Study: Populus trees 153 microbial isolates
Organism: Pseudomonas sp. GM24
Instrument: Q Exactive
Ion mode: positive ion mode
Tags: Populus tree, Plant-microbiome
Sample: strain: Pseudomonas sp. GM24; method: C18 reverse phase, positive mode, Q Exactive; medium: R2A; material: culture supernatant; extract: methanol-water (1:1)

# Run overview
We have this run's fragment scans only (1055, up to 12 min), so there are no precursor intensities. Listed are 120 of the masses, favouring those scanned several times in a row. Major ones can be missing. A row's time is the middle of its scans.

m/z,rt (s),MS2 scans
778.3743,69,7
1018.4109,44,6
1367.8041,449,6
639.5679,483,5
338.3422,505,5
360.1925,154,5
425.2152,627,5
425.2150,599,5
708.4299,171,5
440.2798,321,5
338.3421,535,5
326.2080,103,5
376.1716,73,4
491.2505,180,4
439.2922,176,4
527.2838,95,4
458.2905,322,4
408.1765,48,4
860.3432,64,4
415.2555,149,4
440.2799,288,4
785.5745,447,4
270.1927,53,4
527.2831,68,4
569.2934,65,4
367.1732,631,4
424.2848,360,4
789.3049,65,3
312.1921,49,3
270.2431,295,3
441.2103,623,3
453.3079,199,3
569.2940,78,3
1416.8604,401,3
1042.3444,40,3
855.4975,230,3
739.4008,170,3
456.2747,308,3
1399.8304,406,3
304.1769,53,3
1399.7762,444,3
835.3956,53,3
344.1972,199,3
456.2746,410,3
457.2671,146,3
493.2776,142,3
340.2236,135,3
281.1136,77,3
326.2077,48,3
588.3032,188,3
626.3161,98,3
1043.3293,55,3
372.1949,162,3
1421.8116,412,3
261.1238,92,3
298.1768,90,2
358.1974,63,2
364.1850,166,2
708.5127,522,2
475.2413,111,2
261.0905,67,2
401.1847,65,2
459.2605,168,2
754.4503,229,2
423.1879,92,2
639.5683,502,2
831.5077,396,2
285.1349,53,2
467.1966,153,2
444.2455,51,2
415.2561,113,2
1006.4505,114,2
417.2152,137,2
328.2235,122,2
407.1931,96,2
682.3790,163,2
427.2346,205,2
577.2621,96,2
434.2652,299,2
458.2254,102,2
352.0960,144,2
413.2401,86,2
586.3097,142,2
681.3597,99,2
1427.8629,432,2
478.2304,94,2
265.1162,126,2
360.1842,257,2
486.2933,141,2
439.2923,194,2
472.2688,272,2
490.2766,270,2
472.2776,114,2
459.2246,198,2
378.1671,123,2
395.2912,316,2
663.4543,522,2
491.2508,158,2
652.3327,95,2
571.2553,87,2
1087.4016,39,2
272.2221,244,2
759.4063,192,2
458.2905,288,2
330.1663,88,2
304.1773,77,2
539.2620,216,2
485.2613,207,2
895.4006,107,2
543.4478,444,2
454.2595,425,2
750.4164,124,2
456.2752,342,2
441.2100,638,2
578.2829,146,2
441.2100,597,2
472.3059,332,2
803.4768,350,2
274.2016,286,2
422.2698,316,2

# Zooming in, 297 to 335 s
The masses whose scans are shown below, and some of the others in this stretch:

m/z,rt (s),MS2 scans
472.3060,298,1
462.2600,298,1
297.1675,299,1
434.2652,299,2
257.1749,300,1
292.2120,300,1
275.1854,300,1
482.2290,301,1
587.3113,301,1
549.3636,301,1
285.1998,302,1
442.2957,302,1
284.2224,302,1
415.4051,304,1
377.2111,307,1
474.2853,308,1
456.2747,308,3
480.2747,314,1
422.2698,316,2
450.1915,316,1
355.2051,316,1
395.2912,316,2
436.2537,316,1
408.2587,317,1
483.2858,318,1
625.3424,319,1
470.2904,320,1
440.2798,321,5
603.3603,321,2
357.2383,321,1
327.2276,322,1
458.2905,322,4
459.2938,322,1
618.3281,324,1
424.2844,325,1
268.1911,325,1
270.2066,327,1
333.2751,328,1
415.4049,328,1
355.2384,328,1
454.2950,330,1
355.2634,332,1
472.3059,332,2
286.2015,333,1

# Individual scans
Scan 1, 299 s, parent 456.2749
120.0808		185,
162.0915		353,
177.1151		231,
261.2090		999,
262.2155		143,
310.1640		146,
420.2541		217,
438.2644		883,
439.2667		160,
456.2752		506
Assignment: Ion formula C27H38NO5+; adduct and structure open. (p = 0.92).
Fragment ions: 120.0808 C8H10N+ | 162.0915 C10H12NO+ | 261.2090 C17H27NO+• | 420.2541 C27H34NO3+ loss of 2 H2O | 438.2644 C27H36NO4+ loss of H2O | 456.2752 C27H38NO5+ (precursor)

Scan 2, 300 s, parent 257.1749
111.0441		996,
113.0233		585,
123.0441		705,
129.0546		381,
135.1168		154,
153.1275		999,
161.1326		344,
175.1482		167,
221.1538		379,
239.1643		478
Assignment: Ion formula C14H25O4+; adduct and structure open. (p = 1.00).
Fragment ions: 111.0441 C6H7O2+ loss of C8H18O2 | 113.0233 C5H5O3+ loss of C9H20O | 123.0441 C7H7O2+ | 129.0546 C6H9O3+ loss of C8H16O | 135.1168 C10H15+ loss of C4H10O4 | 153.1275 C10H17O+ loss of C4H8O3 | 161.1326 C12H17+ | 175.1482 C13H19+ | 221.1538 C14H21O2+ loss of 2 H2O | 239.1643 C14H23O3+ loss of H2O

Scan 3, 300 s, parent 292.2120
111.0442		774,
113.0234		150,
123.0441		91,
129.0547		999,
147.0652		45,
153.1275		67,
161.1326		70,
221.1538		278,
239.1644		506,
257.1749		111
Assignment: C14H30NO5+; most likely C14H26O5 as [M+NH4]+. No structure assigned. (p = 0.99).
Fragment ions: 111.0442 C6H7O2+ | 113.0234 C5H5O3+ | 123.0441 C7H7O2+ | 129.0547 C6H9O3+ | 147.0652 C6H11O4+ loss of C8H19NO | 153.1275 C10H17O+ | 161.1326 C12H17+ | 221.1538 C14H21O2+ | 239.1644 C14H23O3+ loss of 2 H2O + NH3 | 257.1749 C14H25O4+ loss of H2O + NH3

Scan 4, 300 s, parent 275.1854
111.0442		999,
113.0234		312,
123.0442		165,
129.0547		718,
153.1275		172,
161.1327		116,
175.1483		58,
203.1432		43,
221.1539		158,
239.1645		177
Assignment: Appears at about the same time as scan 3, and the two masses fit one molecule, C14H26O5, as [M+NH4]+ there and [M+H]+ here. That would make the ion C14H27O5+.
Fragment ions: 111.0442 C6H7O2+ | 113.0234 C5H5O3+ | 123.0442 C7H7O2+ | 129.0547 C6H9O3+ loss of C8H18O2 | 153.1275 C10H17O+ loss of C4H10O4 | 161.1327 C12H17+ | 175.1483 C13H19+ | 203.1432 C14H19O+ | 221.1539 C14H21O2+ loss of 3 H2O | 239.1645 C14H23O3+ loss of 2 H2O

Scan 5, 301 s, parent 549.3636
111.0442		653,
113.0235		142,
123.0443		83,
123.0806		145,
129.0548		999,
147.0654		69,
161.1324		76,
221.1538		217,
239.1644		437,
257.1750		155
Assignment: Comes out with scan 3, and together they fit one molecule, C14H26O5, as [M+NH4]+ there and [2M+H]+ here. So this ion is probably C28H53O10+.
Fragment ions: 111.0442 C6H7O2+ | 113.0235 C5H5O3+ | 123.0443 C7H7O2+ | 123.0806 C8H11O+ | 129.0548 C6H9O3+ | 147.0654 C6H11O4+ | 161.1324 C12H17+ | 221.1538 C14H21O2+ | 239.1644 C14H23O3+ | 257.1750 C14H25O4+

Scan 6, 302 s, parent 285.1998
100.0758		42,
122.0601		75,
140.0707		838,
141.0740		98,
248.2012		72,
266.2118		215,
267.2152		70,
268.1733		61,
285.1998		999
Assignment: Fragments with one fitting formula: 100.0758 C5H10NO+.

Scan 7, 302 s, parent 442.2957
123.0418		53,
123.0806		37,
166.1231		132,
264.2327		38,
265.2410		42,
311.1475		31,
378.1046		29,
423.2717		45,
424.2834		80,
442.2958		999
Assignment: Best ion formula, uncertain: C27H40NO4+.

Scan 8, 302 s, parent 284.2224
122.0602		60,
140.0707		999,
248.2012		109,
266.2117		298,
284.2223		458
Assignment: C16H30NO3+; most likely C16H29NO3 as [M+H]+. No structure assigned. (p = 0.91).
Fragment ions: 122.0602 C7H8NO+ | 140.0707 C7H10NO2+ loss of C9H20O | 248.2012 C16H26NO+ loss of 2 H2O | 266.2117 C16H28NO2+ loss of H2O | 284.2223 C16H30NO3+ (precursor)

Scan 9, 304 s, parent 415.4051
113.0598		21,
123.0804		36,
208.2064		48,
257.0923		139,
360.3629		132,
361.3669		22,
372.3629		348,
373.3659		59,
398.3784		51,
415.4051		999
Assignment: Best ion formula, uncertain: C28H51N2+. (p = 0.83).
Fragment ions: 208.2064 C14H26N+ | 360.3629 C25H46N+ loss of C3H5N | 372.3629 C26H46N+ loss of C2H5N | 398.3784 C28H48N+ loss of NH3 | 415.4051 C28H51N2+ (precursor)

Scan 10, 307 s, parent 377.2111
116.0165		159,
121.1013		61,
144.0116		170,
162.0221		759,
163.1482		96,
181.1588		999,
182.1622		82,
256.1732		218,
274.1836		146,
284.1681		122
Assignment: C17H33N2O5S+; most likely C17H32N2O5S as [M+H]+. No structure assigned. (p = 0.94). Class: Carboxylic acids and derivatives.
Ranked candidates for C17H32N2O5S [M+H]+: 10% CCCCCCCCCC(O)CC(=O)NC(CS)C(=O)NCC(=O)O (in silico) | 90% other
Fragment ions: 116.0165 C4H6NOS+ | 121.1013 C9H13+ | 144.0116 C5H6NO2S+ | 162.0221 C5H8NO3S+ | 163.1482 C12H19+ | 181.1588 C12H21O+ loss of C5H12N2O4S | 256.1732 C14H26NOS+ loss of C3H7NO4 | 274.1836 C14H28NO2S+ loss of C3H5NO3 | 284.1681 C15H26NO2S+ loss of C2H7NO3

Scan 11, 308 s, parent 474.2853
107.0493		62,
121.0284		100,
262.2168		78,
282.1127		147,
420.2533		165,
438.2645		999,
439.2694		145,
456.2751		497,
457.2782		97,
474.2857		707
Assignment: Ion formula C27H40NO6+; adduct and structure open. (p = 0.91).
Fragment ions: 107.0493 C7H7O+ | 121.0284 C7H5O2+ | 262.2168 C17H28NO+ | 420.2533 C27H34NO3+ loss of 3 H2O | 438.2645 C27H36NO4+ loss of 2 H2O | 456.2751 C27H38NO5+ loss of H2O | 474.2857 C27H40NO6+ (precursor)

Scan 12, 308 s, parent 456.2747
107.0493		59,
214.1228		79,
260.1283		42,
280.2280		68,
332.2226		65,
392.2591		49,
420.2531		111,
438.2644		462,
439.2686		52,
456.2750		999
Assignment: Ion formula C27H38NO5+; adduct and structure open. (p = 1.00).
Fragment ions: 107.0493 C7H7O+ | 214.1228 C14H16NO+ | 260.1283 C15H18NO3+ loss of C12H20O2 | 280.2280 C17H30NO2+ loss of C10H8O3 | 332.2226 C20H30NO3+ loss of C7H8O2 | 392.2591 C26H34NO2+ loss of CH2O2 + H2O | 420.2531 C27H34NO3+ loss of 2 H2O | 438.2644 C27H36NO4+ loss of H2O | 456.2750 C27H38NO5+ (precursor)

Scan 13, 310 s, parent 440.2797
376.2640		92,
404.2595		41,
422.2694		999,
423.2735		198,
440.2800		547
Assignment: Ion formula C27H38NO4+; adduct and structure open. (p = 1.00). Class: Carboxylic acids and derivatives.
Fragment ions: 376.2640 C26H34NO+ loss of CH2O2 + H2O | 404.2595 C27H34NO2+ loss of 2 H2O | 422.2694 C27H36NO3+ loss of H2O | 440.2800 C27H38NO4+ (precursor)

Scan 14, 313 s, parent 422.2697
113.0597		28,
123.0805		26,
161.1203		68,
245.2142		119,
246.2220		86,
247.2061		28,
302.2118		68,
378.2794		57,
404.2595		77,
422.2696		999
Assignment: Ion formula C27H36NO3+; adduct and structure open. (p = 0.98).
Fragment ions: 113.0597 C6H9O2+ | 123.0805 C8H11O+ | 161.1203 C11H15N+• | 245.2142 C17H27N+• | 246.2220 C17H28N+ loss of C10H8O3 | 247.2061 C17H27O+ loss of C10H9NO2 | 302.2118 C19H28NO2+ loss of C8H8O | 378.2794 C26H36NO+ loss of CO2 | 404.2595 C27H34NO2+ loss of H2O | 422.2696 C27H36NO3+ (precursor)

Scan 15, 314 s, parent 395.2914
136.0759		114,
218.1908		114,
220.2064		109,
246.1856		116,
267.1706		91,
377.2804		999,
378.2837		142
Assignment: Ion formula C22H39N2O4+; adduct and structure open. (p = 1.00). Class: Carboxylic acids and derivatives.
Fragment ions: 136.0759 C8H10NO+ | 218.1908 C15H24N+ loss of C7H15NO4 | 220.2064 C15H26N+ loss of C7H13NO4 | 246.1856 C16H24NO+ loss of C6H15NO3 | 267.1706 C14H23N2O3+ loss of C8H16O | 377.2804 C22H37N2O3+ loss of H2O

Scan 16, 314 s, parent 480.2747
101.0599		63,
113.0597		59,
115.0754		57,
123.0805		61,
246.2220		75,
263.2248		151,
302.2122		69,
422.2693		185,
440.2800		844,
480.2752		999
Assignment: Best ion formula, uncertain: C27H39NNaO5+. This ion alone may not settle the call. (p = 0.51).
Fragment ions: 101.0599 C5H9O2+ | 113.0597 C6H9O2+ | 115.0754 C6H11O2+ | 123.0805 C8H11O+ | 246.2220 C17H28N+ | 263.2248 C17H29NO+• | 302.2122 C19H28NO2+ loss of C8H11NaO3 | 422.2693 C27H36NO3+ | 440.2800 C27H38NO4+ loss of HNaO | 480.2752 C27H39NNaO5+ (precursor)

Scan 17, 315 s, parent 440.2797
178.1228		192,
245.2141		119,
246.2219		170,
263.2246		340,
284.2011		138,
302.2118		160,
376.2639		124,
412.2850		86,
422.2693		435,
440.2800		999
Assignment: Ion formula C27H38NO4+; adduct and structure open. (p = 1.00).
Fragment ions: 178.1228 C11H16NO+ | 245.2141 C17H27N+• | 246.2219 C17H28N+ loss of C10H10O4 | 263.2246 C17H29NO+• | 284.2011 C19H26NO+ loss of C8H12O3 | 302.2118 C19H28NO2+ loss of C8H10O2 | 376.2639 C26H34NO+ loss of CH2O2 + H2O | 412.2850 C26H38NO3+ loss of CO | 422.2693 C27H36NO3+ loss of H2O | 440.2800 C27H38NO4+ (precursor)

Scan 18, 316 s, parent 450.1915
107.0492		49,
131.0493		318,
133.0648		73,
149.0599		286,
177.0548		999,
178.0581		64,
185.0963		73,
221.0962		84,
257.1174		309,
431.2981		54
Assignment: C26H28NO6+; most likely C26H24O6 as [M+NH4]+. No structure assigned. (p = 0.96).
Fragment ions: 107.0492 C7H7O+ | 131.0493 C9H7O+ | 133.0648 C9H9O+ | 149.0599 C9H9O2+ | 177.0548 C10H9O3+ | 185.0963 C13H13O+ | 221.0962 C16H13O+ | 257.1174 C16H17O3+ loss of C10H11NO3

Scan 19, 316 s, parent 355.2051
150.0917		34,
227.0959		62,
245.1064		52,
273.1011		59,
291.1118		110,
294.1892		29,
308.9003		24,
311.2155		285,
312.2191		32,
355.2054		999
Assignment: Precursor loses CO2 to 311.2155. Fragments with one fitting formula: 150.0917 C9H12NO+.

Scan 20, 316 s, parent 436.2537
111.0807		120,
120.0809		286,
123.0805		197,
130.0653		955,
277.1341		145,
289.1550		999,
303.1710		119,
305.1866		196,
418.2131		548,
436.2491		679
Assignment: Fragments with one fitting formula: 130.0653 C9H8N+, 123.0805 C8H11O+, 120.0809 C8H10N+, 111.0807 C7H11O+.

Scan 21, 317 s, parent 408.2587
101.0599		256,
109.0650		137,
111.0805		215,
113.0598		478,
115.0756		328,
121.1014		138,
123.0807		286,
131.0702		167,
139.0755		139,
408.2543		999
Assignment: Ranked ion formulas (unconfirmed): C19H38NO8+ 0.63. If C19H38NO8+: assigned ions: 139.0755 C8H11O2+, 131.0702 C6H11O3+, 123.0807 C8H11O+, 121.1014 C9H13+, 115.0756 C6H11O2+, 113.0598 C6H9O2+, 111.0805 C7H11O+, 109.0650 C7H9O+, 101.0599 C5H9O2+.

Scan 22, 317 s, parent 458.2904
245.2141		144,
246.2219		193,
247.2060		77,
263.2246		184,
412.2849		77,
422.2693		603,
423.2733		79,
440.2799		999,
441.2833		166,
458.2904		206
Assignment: Ion formula C27H40NO5+; adduct and structure open. (p = 1.00).
Fragment ions: 245.2141 C17H27N+• | 246.2219 C17H28N+ | 247.2060 C17H27O+ | 263.2246 C17H29NO+• | 412.2849 C26H38NO3+ loss of CH2O2 | 422.2693 C27H36NO3+ loss of 2 H2O | 440.2799 C27H38NO4+ loss of H2O | 458.2904 C27H40NO5+ (precursor)

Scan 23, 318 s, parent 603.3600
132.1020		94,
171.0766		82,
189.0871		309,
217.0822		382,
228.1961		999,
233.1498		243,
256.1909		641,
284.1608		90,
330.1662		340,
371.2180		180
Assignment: C28H51N4O10+; most likely C28H50N4O10 as [M+H]+. No structure assigned. (p = 0.99).
Fragment ions: 132.1020 C6H14NO2+ | 171.0766 C7H11N2O3+ | 189.0871 C7H13N2O4+ | 217.0822 C8H13N2O5+ | 228.1961 C13H26NO2+ | 233.1498 C10H21N2O4+ | 256.1909 C14H26NO3+ | 284.1608 C13H22N3O4+ | 330.1662 C14H24N3O6+ | 371.2180 C18H31N2O6+

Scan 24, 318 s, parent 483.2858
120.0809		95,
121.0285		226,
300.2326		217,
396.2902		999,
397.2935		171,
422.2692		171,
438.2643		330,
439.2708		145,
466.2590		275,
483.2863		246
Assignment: Best ion formula, uncertain: C28H39N2O5+. (p = 0.79).
Fragment ions: 120.0809 C8H10N+ | 121.0285 C7H5O2+ | 300.2326 C20H30NO+ loss of C8H9NO4 | 396.2902 C26H38NO2+ loss of C2HNO3 | 422.2692 C27H36NO3+ loss of CH3NO2 | 438.2643 C27H36NO4+ loss of CH3NO | 439.2708 C27H37NO4+• | 466.2590 C28H36NO5+ loss of NH3 | 483.2863 C28H39N2O5+ (precursor)

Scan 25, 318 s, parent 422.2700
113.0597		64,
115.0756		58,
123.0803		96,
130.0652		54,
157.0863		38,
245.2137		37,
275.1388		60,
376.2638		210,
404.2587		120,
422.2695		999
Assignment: Best ion formula, uncertain: C27H36NO3+. (p = 0.57).
Fragment ions: 113.0597 C6H9O2+ | 115.0756 C6H11O2+ | 123.0803 C8H11O+ | 130.0652 C9H8N+ | 157.0863 C8H13O3+ | 245.2137 C17H27N+• | 376.2638 C26H34NO+ loss of CH2O2 | 404.2587 C27H34NO2+ loss of H2O | 422.2695 C27H36NO3+ (precursor)

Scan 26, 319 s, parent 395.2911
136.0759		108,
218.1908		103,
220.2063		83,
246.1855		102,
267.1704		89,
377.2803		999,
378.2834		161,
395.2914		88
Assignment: Ion formula C22H39N2O4+; adduct and structure open. (p = 1.00).
Fragment ions: 136.0759 C8H10NO+ | 218.1908 C15H24N+ loss of C7H15NO4 | 220.2063 C15H26N+ loss of C7H13NO4 | 246.1855 C16H24NO+ loss of C6H15NO3 | 267.1704 C14H23N2O3+ loss of C8H16O | 377.2803 C22H37N2O3+ loss of H2O | 395.2914 C22H39N2O4+ (precursor)

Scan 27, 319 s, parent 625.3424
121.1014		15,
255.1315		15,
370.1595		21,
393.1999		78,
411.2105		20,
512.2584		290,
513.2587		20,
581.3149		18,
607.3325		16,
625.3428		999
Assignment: Appears at about the same time as scan 23, and together they fit one molecule, C28H50N4O10, as [M+H]+ there and [M+Na]+ here. So this ion is probably C28H50N4NaO10+.
Fragment ions: 121.1014 C9H13+ | 255.1315 C10H20N2NaO4+ | 370.1595 C14H25N3NaO7+ | 512.2584 C22H39N3NaO9+ loss of C6H11NO | 581.3149 C26H46N4NaO9+ loss of C2H4O | 607.3325 C28H48N4NaO9+ loss of H2O | 625.3428 C28H50N4NaO10+ (precursor)

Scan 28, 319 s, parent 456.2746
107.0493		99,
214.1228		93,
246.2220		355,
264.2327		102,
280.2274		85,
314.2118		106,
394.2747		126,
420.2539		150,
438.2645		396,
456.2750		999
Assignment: Ion formula C27H38NO5+; adduct and structure open. (p = 0.98).
Fragment ions: 107.0493 C7H7O+ | 214.1228 C14H16NO+ | 246.2220 C17H28N+ | 264.2327 C17H30NO+ loss of C10H8O4 | 280.2274 C17H30NO2+ loss of C10H8O3 | 314.2118 C20H28NO2+ loss of C7H10O3 | 394.2747 C26H36NO2+ loss of CH2O3 | 420.2539 C27H34NO3+ loss of 2 H2O | 438.2645 C27H36NO4+ loss of H2O | 456.2750 C27H38NO5+ (precursor)

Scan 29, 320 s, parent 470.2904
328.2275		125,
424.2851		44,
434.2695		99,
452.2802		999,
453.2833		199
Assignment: Best ion formula, uncertain: C28H40NO5+. (p = 0.85).
Fragment ions: 328.2275 C21H30NO2+ loss of C7H10O3 | 424.2851 C27H38NO3+ loss of CH2O2 | 434.2695 C28H36NO3+ loss of 2 H2O | 452.2802 C28H38NO4+ loss of H2O

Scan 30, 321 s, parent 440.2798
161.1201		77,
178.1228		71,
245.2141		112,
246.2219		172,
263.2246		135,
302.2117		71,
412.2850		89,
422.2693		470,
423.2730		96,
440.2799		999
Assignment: Ion formula C27H38NO4+; adduct and structure open. (p = 1.00).
Fragment ions: 161.1201 C11H15N+• | 178.1228 C11H16NO+ | 245.2141 C17H27N+• | 246.2219 C17H28N+ loss of C10H10O4 | 263.2246 C17H29NO+• | 302.2117 C19H28NO2+ loss of C8H10O2 | 412.2850 C26H38NO3+ loss of CO | 422.2693 C27H36NO3+ loss of H2O | 440.2799 C27H38NO4+ (precursor)

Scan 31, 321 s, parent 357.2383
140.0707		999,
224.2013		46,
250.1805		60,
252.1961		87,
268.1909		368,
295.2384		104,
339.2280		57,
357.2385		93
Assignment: C18H33N2O5+; most likely C18H32N2O5 as [M+H]+. No structure assigned. (p = 0.74).
Fragment ions: 140.0707 C7H10NO2+ | 224.2013 C14H26NO+ loss of C4H7NO4 | 250.1805 C15H24NO2+ loss of C3H9NO3 | 252.1961 C15H26NO2+ loss of C3H7NO3 | 268.1909 C15H26NO3+ loss of C3H7NO2 | 295.2384 C17H31N2O2+ loss of CH2O3 | 339.2280 C18H31N2O4+ loss of H2O | 357.2385 C18H33N2O5+ (precursor)

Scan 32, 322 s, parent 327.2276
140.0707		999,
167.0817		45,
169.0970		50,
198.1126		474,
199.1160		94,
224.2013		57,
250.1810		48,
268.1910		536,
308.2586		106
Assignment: Ranked ion formulas (unconfirmed): C17H31N2O4+ 0.53. If C17H31N2O4+: peaks explained: 268.1910 C15H26NO3+, 250.1810 C15H24NO2+, 224.2013 C14H26NO+, 198.1126 C10H16NO3+, 169.0970 C8H13N2O2+, 167.0817 C8H11N2O2+, 140.0707 C7H10NO2+.

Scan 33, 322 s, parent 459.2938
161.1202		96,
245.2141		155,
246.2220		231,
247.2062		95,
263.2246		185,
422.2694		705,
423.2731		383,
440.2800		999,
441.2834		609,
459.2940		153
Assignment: Best ion formula, uncertain: C27H40NO5+. What was isolated is the M+1 isotope of that ion. (p = 0.59)

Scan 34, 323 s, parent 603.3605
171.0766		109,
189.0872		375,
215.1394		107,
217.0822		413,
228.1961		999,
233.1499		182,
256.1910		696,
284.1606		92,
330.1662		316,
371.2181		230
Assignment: C28H51N4O10+; most likely C28H50N4O10 as [M+H]+. No structure assigned. (p = 0.99).
Fragment ions: 171.0766 C7H11N2O3+ | 189.0872 C7H13N2O4+ | 215.1394 C10H19N2O3+ | 217.0822 C8H13N2O5+ | 228.1961 C13H26NO2+ | 233.1499 C10H21N2O4+ | 256.1910 C14H26NO3+ | 284.1606 C13H22N3O4+ | 330.1662 C14H24N3O6+ | 371.2181 C18H31N2O6+

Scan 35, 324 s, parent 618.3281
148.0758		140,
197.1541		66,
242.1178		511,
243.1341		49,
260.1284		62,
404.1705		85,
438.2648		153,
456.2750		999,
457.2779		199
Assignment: Ion formula C33H48NO10+; adduct and structure open. (p = 0.93).
Fragment ions: 148.0758 C9H10NO+ | 197.1541 C12H21O2+ | 242.1178 C15H16NO2+ | 260.1284 C15H18NO3+ | 404.1705 C21H26NO7+ | 438.2648 C27H36NO4+ loss of C6H12O6 | 456.2750 C27H38NO5+ loss of C6H10O5

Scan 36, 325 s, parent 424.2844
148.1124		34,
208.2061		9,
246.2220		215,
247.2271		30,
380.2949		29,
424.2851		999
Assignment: Best ion formula, uncertain: C27H38NO3+. (p = 0.68).
Fragment ions: 148.1124 C10H14N+ | 208.2061 C14H26N+ | 246.2220 C17H28N+ loss of C10H10O3 | 380.2949 C26H38NO+ loss of CO2 | 424.2851 C27H38NO3+ (precursor)

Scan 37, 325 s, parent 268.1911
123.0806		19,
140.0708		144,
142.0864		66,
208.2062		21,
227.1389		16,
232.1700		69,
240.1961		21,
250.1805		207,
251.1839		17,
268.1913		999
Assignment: Ion formula C15H26NO3+; adduct and structure open. (p = 0.98).
Fragment ions: 123.0806 C8H11O+ loss of C7H15NO2 | 140.0708 C7H10NO2+ loss of C8H16O | 142.0864 C7H12NO2+ loss of C8H14O | 232.1700 C15H22NO+ loss of 2 H2O | 240.1961 C14H26NO2+ loss of CO | 250.1805 C15H24NO2+ loss of H2O | 268.1913 C15H26NO3+ (precursor)

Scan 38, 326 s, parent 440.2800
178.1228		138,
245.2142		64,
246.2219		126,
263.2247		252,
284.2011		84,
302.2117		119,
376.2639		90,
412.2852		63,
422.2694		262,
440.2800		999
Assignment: Ion formula C27H38NO4+; adduct and structure open. (p = 1.00).
Fragment ions: 178.1228 C11H16NO+ | 245.2142 C17H27N+• | 246.2219 C17H28N+ loss of C10H10O4 | 263.2247 C17H29NO+• | 284.2011 C19H26NO+ loss of C8H12O3 | 302.2117 C19H28NO2+ loss of C8H10O2 | 376.2639 C26H34NO+ loss of CH2O2 + H2O | 412.2852 C26H38NO3+ loss of CO | 422.2694 C27H36NO3+ loss of H2O | 440.2800 C27H38NO4+ (precursor)

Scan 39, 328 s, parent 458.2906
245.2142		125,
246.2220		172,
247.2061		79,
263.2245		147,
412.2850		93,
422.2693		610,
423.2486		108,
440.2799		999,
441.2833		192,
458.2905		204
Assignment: Ion formula C27H40NO5+; adduct and structure open. (p = 1.00).
Fragment ions: 245.2142 C17H27N+• | 246.2220 C17H28N+ | 247.2061 C17H27O+ | 263.2245 C17H29NO+• | 412.2850 C26H38NO3+ loss of CH2O2 | 422.2693 C27H36NO3+ loss of 2 H2O | 440.2799 C27H38NO4+ loss of H2O | 458.2905 C27H40NO5+ (precursor)

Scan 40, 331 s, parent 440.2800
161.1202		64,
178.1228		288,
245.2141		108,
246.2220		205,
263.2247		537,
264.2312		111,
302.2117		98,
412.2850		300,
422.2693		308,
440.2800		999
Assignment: Ion formula C27H38NO4+; adduct and structure open. (p = 1.00).
Fragment ions: 161.1202 C11H15N+• | 178.1228 C11H16NO+ | 245.2141 C17H27N+• | 246.2220 C17H28N+ loss of C10H10O4 | 263.2247 C17H29NO+• | 302.2117 C19H28NO2+ loss of C8H10O2 | 412.2850 C26H38NO3+ loss of CO | 422.2693 C27H36NO3+ loss of H2O | 440.2800 C27H38NO4+ (precursor)

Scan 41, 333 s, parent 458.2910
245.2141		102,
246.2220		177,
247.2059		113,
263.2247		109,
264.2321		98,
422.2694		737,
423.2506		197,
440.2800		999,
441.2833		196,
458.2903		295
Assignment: Ion formula C27H40NO5+; adduct and structure open. (p = 1.00).
Fragment ions: 245.2141 C17H27N+• | 246.2220 C17H28N+ | 247.2059 C17H27O+ | 263.2247 C17H29NO+• | 264.2321 C17H30NO+ loss of C10H10O4 | 422.2694 C27H36NO3+ loss of 2 H2O | 440.2800 C27H38NO4+ loss of H2O | 458.2903 C27H40NO5+ (precursor)

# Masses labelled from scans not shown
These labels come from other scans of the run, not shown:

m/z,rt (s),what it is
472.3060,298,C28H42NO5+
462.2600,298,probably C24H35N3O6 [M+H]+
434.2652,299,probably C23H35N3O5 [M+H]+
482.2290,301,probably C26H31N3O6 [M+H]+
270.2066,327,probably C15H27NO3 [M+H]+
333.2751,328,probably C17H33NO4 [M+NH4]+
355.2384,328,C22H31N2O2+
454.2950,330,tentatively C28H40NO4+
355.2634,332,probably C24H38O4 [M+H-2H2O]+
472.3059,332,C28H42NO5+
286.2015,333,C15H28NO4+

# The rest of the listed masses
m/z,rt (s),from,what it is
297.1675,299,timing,probably [M+Na]+ of the molecule that gives 275.1854 (C14H26O5)
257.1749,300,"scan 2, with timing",probably [M+H-H2O]+ of the molecule that gives 275.1854 (C14H26O5)
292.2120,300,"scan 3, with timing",probably [M+NH4]+ of the molecule that gives 275.1854 (C14H26O5)
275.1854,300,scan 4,probably C14H26O5 [M+H]+
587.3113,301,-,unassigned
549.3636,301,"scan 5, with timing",probably [2M+H]+ of the molecule that gives 275.1854 (C14H26O5)
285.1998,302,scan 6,unassigned
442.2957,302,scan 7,tentatively C27H40NO4+
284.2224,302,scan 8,probably C16H29NO3 [M+H]+
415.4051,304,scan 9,tentatively C28H51N2+
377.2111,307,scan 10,probably C17H32N2O5S [M+H]+
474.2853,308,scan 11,C27H40NO6+
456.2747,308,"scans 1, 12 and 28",C27H38NO5+
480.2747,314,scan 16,tentatively C27H39NNaO5+
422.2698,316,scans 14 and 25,C27H36NO3+
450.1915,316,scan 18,probably C26H24O6 [M+NH4]+
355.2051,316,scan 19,unassigned
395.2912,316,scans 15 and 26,C22H39N2O4+
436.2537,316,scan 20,unassigned
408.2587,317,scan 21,unassigned
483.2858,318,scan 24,tentatively C28H39N2O5+
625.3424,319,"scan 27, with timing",probably [M+Na]+ of the molecule that gives 603.3603 (C28H50N4O10)
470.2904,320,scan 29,tentatively C28H40NO5+
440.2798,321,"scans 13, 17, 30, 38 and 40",C27H38NO4+
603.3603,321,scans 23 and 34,probably C28H50N4O10 [M+H]+
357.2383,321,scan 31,probably C18H32N2O5 [M+H]+
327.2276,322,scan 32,unassigned
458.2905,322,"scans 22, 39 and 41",C27H40NO5+
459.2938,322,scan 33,perhaps an isotope peak of C27H40NO5+
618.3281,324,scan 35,C33H48NO10+
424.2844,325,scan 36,tentatively C27H38NO3+
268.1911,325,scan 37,C15H26NO3+
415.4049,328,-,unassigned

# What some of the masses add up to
- At 300 s, 5 masses probably come from one molecule, C14H26O5: 275.1854 [M+H]+, 297.1675 [M+Na]+, 292.2120 [M+NH4]+, 257.1749 [M+H-H2O]+ and 549.3636 [2M+H]+.
- At 321 s, 2 masses probably come from one molecule, C28H50N4O10: 603.3603 [M+H]+ and 625.3424 [M+Na]+.